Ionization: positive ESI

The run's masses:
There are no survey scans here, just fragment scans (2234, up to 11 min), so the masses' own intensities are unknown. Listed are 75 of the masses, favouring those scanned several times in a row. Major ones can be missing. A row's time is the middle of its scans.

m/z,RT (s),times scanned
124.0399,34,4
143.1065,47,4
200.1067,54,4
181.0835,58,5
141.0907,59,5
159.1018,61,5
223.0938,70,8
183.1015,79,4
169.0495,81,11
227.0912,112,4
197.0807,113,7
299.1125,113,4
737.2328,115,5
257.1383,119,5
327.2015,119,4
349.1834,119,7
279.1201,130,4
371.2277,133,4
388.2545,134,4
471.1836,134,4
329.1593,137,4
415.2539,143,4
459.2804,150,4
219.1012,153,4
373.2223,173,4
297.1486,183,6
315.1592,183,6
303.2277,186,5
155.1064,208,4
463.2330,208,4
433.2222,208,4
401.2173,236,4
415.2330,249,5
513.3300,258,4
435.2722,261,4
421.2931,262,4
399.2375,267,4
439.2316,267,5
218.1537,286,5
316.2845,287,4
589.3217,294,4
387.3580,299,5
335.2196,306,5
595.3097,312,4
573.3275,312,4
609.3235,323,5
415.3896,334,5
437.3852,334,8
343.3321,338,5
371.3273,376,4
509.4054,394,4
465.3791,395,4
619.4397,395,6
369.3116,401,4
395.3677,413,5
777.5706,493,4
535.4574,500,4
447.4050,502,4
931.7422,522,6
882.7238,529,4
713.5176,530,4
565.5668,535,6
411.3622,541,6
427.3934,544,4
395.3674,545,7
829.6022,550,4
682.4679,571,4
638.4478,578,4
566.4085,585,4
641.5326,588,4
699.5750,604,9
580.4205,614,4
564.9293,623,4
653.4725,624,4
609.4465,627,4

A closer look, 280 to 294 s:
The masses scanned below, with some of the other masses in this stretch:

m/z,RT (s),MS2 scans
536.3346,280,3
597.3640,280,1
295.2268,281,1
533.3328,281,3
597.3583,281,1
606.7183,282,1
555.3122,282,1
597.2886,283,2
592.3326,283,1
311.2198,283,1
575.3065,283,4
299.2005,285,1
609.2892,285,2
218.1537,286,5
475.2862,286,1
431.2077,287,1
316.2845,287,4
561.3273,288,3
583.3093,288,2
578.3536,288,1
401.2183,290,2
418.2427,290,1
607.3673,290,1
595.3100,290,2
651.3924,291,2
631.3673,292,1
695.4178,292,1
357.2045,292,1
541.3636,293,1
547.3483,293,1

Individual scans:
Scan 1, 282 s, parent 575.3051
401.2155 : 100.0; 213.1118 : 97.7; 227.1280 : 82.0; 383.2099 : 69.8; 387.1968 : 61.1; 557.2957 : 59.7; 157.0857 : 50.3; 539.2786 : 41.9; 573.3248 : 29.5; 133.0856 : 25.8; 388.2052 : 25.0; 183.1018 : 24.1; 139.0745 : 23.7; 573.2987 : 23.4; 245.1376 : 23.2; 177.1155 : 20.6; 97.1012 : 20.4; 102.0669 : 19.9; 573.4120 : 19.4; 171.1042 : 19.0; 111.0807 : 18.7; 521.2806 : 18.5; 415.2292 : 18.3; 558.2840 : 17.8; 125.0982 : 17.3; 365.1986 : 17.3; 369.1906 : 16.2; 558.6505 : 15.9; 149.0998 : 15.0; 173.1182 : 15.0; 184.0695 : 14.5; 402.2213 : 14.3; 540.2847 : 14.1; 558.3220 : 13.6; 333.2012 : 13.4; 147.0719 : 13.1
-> Best ion formula, uncertain: C28H47O12+.

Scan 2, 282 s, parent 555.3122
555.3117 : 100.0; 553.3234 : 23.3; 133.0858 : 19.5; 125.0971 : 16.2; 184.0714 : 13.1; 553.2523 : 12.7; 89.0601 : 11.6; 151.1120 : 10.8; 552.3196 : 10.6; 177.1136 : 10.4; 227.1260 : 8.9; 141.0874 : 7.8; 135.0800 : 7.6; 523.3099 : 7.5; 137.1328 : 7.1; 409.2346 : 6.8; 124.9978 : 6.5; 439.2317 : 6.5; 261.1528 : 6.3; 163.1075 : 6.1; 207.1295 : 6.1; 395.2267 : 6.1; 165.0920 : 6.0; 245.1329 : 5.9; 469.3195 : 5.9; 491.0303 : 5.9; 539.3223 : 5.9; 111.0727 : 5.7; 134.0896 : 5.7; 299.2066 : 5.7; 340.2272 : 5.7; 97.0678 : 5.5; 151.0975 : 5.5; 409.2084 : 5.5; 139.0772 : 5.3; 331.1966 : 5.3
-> By mass alone: 163.1075 C6H15N2O3+, 151.1120 C10H15O+, 151.0975 C7H11N4+, 137.1328 C10H17+, 133.0858 C6H13O3+, 89.0601 C4H9O2+. Possible markers: 133.0858 (polyethylene glycol unit), 89.0601 (polyethylene glycol unit).

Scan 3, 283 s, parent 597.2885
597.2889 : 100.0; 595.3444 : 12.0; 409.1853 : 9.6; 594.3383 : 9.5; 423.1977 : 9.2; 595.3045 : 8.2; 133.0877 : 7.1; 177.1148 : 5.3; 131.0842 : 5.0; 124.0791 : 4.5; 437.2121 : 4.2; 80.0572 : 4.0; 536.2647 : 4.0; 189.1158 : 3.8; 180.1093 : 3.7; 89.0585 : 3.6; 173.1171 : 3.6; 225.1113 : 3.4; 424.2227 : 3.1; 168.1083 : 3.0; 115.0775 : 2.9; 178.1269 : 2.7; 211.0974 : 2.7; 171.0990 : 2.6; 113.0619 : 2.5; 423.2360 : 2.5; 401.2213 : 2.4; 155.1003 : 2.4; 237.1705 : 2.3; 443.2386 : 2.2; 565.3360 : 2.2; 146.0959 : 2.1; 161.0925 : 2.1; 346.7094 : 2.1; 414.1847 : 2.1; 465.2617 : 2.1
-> Best ion formula, uncertain: C28H46NaO12+. A better scan would help confirm this.

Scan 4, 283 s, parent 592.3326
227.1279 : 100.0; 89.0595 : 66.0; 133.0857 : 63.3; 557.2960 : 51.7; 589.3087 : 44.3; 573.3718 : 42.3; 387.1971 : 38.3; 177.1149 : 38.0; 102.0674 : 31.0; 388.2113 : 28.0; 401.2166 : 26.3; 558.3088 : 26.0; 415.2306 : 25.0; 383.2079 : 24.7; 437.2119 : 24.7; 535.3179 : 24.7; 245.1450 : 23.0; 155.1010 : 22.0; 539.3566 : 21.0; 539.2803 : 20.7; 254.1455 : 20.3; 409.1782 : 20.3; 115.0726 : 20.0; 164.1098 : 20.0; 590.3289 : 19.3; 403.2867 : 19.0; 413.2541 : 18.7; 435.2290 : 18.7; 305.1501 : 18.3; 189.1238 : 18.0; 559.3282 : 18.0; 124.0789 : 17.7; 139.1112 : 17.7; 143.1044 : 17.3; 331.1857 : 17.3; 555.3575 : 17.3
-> Best ion formula, uncertain: C28H50NO12+. A better scan would help confirm this.

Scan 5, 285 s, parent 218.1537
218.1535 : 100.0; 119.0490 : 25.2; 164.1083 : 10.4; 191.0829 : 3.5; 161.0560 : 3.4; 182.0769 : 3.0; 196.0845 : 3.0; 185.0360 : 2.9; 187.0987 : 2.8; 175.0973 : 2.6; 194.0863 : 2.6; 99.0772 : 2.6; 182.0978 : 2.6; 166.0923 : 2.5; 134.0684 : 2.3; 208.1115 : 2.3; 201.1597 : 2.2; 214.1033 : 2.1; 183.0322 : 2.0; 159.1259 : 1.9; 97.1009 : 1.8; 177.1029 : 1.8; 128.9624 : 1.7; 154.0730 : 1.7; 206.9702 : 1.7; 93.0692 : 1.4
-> Best ion formula, uncertain: C14H20NO+.

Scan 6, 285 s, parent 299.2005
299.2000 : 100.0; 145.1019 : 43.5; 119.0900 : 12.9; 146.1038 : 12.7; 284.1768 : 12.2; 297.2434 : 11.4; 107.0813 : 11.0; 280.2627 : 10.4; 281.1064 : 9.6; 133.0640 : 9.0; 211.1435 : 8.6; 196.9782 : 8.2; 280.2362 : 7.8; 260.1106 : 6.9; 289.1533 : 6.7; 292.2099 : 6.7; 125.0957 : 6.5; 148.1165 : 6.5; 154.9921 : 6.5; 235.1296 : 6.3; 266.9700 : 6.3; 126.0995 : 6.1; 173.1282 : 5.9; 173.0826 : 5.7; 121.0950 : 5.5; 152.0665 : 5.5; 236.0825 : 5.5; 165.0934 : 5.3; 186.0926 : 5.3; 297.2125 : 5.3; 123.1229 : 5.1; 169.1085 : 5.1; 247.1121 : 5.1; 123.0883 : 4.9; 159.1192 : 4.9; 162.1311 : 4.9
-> Best ion formula, uncertain: C20H27O2+.

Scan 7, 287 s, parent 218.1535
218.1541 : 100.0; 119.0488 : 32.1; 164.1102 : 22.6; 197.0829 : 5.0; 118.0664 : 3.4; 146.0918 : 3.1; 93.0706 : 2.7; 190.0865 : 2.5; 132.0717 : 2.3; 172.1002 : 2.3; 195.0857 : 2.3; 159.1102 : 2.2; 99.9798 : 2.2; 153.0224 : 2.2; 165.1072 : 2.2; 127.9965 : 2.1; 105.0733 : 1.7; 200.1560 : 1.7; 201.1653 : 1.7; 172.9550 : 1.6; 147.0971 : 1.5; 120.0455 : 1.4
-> Best ion formula, uncertain: C14H20NO+. A better scan would help confirm this. (p = 0.81).
Fragment ions: 93.0706 C7H9+ | 119.0488 C8H7O+ (C6H13N lost) | 218.1541 C14H20NO+ precursor

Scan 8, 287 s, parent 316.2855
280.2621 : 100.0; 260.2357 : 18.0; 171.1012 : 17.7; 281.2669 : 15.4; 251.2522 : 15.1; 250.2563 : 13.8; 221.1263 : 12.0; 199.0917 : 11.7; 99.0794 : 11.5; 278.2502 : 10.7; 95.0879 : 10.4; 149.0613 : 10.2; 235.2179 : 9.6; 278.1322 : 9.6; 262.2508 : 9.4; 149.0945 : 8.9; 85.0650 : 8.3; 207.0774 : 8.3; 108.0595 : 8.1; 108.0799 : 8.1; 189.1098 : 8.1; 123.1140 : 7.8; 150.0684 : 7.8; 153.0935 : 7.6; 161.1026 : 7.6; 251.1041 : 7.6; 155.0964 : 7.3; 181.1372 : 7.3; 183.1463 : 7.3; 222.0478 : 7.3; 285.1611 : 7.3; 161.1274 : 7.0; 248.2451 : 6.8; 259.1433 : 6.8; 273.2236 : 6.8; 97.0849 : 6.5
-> Best ion formula, uncertain: C18H38NO3+. (p = 0.86).
Fragment ions: 85.0650 C5H9O+ | 99.0794 C6H11O+ | 108.0799 C7H10N+ | 171.1012 C9H15O3+ | 280.2621 C18H34NO+ (2 H2O lost)

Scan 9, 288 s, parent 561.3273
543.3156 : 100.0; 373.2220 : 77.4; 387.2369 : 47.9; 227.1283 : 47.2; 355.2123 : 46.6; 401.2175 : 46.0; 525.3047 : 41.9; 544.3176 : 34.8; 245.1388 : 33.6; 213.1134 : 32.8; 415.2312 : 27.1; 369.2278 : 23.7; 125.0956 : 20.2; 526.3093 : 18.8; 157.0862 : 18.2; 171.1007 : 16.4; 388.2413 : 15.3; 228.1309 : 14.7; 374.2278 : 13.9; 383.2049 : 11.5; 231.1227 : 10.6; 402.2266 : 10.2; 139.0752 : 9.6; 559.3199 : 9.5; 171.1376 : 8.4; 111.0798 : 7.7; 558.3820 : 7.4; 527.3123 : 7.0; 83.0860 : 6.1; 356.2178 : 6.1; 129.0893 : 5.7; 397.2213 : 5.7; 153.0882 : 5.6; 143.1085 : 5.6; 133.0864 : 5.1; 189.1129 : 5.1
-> Best ion formula, uncertain: C28H49O11+.
Fragment ions: 83.0860 C6H11+ | 111.0798 C7H11O+ | 125.0956 C8H13O+ | 133.0864 C6H13O3+ | 139.0752 C8H11O2+ | 157.0862 C8H13O3+ | 171.1007 C9H15O3+ | 171.1376 C10H19O2+ | 189.1129 C9H17O4+ | 227.1283 C12H19O4+ | 231.1227 C11H19O5+ | 245.1388 C12H21O5+ | 355.2123 C19H31O6+ | 369.2278 C20H33O6+ | 373.2220 C19H33O7+ | 383.2049 C20H31O7+ | 387.2369 C20H35O7+ | 397.2213 C21H33O7+ | 401.2175 C20H33O8+ | 415.2312 C21H35O8+ | 525.3047 C28H45O9+ (2 H2O lost) | 543.3156 C28H47O10+ (H2O lost)

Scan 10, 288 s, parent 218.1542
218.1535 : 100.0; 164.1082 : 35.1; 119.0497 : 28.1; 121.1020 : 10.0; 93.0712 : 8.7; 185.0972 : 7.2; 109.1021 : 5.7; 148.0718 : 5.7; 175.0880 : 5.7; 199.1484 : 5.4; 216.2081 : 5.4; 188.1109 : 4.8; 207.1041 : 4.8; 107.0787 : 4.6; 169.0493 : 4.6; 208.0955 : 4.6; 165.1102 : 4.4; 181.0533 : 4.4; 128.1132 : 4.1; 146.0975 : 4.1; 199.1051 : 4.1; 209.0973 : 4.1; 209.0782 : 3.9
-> The ion is C14H20NO+. A better scan would help confirm this.

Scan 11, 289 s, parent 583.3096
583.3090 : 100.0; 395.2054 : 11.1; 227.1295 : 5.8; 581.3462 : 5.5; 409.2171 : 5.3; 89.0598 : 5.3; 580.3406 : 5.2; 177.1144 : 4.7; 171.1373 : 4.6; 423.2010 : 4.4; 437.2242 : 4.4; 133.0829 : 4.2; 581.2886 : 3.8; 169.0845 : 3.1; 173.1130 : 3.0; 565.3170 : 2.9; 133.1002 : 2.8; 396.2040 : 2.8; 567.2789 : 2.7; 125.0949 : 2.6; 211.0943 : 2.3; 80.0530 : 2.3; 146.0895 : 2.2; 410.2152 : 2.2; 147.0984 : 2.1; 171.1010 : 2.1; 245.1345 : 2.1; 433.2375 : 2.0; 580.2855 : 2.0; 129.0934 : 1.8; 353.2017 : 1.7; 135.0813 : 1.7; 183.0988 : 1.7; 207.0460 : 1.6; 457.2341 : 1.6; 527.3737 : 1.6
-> The ion is C28H48NaO11+. This ion alone may not settle the call.

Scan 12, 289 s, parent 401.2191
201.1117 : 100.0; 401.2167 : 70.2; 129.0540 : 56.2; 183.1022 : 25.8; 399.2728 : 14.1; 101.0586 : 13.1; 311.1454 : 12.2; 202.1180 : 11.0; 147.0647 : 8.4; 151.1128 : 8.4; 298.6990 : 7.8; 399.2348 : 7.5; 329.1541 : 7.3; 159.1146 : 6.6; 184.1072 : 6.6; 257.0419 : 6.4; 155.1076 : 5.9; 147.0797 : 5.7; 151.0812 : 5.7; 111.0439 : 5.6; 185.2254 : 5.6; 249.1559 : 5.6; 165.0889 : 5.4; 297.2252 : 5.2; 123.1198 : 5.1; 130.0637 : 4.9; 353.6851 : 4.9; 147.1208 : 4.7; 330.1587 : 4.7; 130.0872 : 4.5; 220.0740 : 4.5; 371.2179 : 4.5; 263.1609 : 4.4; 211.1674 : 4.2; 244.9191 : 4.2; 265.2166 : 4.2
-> The ion is C20H33O8+. A better scan would help confirm this. (p = 0.95).
Fragment ions: 111.0439 C6H7O2+ | 129.0540 C6H9O3+ | 147.0647 C6H11O4+ | 147.0797 C10H11O+ | 183.1022 C10H15O3+ | 185.2254 C13H29+ | 201.1117 C10H17O4+ | 265.2166 C17H29O2+ | 401.2167 C20H33O8+ precursor

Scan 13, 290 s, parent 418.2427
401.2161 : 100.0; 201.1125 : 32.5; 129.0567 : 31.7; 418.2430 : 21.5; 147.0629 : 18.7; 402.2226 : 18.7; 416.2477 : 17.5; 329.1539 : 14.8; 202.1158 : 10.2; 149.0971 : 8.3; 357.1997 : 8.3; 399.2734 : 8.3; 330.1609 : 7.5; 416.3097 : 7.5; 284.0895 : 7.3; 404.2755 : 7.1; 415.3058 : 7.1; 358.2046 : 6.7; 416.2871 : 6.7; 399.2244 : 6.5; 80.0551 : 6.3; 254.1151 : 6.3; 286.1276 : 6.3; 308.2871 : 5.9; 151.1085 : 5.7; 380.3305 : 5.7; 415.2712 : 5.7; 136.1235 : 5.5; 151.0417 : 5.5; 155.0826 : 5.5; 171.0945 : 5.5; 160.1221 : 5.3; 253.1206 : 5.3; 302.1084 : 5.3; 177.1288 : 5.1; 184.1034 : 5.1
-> Best ion formula, uncertain: C20H36NO8+. This ion alone may not settle the call. (p = 0.71).
Fragment ions: 201.1125 C10H17O4+ | 286.1276 C13H20NO6+ | 401.2161 C20H33O8+ (NH3 lost) | 402.2226 C20H34O8+• | 418.2430 C20H36NO8+ precursor

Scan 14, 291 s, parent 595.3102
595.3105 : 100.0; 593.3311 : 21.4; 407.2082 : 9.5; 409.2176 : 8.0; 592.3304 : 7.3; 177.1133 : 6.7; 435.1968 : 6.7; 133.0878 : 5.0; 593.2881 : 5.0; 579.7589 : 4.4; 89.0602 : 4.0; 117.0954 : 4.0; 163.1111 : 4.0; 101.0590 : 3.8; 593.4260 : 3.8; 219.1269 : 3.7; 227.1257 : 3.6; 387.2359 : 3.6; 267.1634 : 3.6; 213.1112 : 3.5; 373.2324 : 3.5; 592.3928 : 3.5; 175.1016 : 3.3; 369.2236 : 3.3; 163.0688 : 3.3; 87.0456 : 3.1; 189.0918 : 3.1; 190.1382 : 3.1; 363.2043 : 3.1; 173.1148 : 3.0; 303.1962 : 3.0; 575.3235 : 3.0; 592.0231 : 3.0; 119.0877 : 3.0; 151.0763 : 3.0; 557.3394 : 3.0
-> Best ion formula, uncertain: C29H48NaO11+. This ion alone may not settle the call.

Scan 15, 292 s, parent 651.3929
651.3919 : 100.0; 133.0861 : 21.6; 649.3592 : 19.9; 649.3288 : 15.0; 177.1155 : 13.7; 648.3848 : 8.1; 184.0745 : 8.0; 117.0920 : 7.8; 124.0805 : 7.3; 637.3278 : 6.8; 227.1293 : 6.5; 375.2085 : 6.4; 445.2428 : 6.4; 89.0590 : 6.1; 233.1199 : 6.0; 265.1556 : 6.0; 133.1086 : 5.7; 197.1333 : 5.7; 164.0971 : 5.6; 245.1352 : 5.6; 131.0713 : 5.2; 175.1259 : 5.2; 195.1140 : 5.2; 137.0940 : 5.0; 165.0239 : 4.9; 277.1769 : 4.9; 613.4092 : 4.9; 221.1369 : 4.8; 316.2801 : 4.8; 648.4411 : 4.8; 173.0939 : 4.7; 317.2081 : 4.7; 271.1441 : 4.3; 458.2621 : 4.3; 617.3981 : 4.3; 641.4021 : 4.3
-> By mass alone: 133.0861 C6H13O3+, 89.0590 C4H9O2+. Possible markers: 133.0861 (polyethylene glycol unit), 89.0590 (polyethylene glycol unit).

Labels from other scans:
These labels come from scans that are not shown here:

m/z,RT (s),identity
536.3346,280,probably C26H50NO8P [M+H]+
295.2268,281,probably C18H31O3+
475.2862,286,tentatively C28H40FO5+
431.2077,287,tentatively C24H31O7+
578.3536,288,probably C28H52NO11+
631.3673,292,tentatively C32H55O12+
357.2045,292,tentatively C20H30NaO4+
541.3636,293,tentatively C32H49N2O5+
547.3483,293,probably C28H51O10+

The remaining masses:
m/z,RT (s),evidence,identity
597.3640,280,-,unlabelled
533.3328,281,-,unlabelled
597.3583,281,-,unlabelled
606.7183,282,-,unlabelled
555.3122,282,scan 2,unlabelled
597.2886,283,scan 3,tentatively C28H46NaO12+
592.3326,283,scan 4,tentatively C28H50NO12+
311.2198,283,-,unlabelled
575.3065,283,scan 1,tentatively C28H47O12+
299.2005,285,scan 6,tentatively C20H27O2+
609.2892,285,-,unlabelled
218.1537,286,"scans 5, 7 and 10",tentatively C14H20NO+
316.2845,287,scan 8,tentatively C18H38NO3+
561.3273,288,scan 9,tentatively C28H49O11+
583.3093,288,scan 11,probably C28H48NaO11+
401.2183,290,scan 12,probably C20H33O8+
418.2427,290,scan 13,tentatively C20H36NO8+
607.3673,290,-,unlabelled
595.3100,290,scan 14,tentatively C29H48NaO11+
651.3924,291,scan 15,unlabelled
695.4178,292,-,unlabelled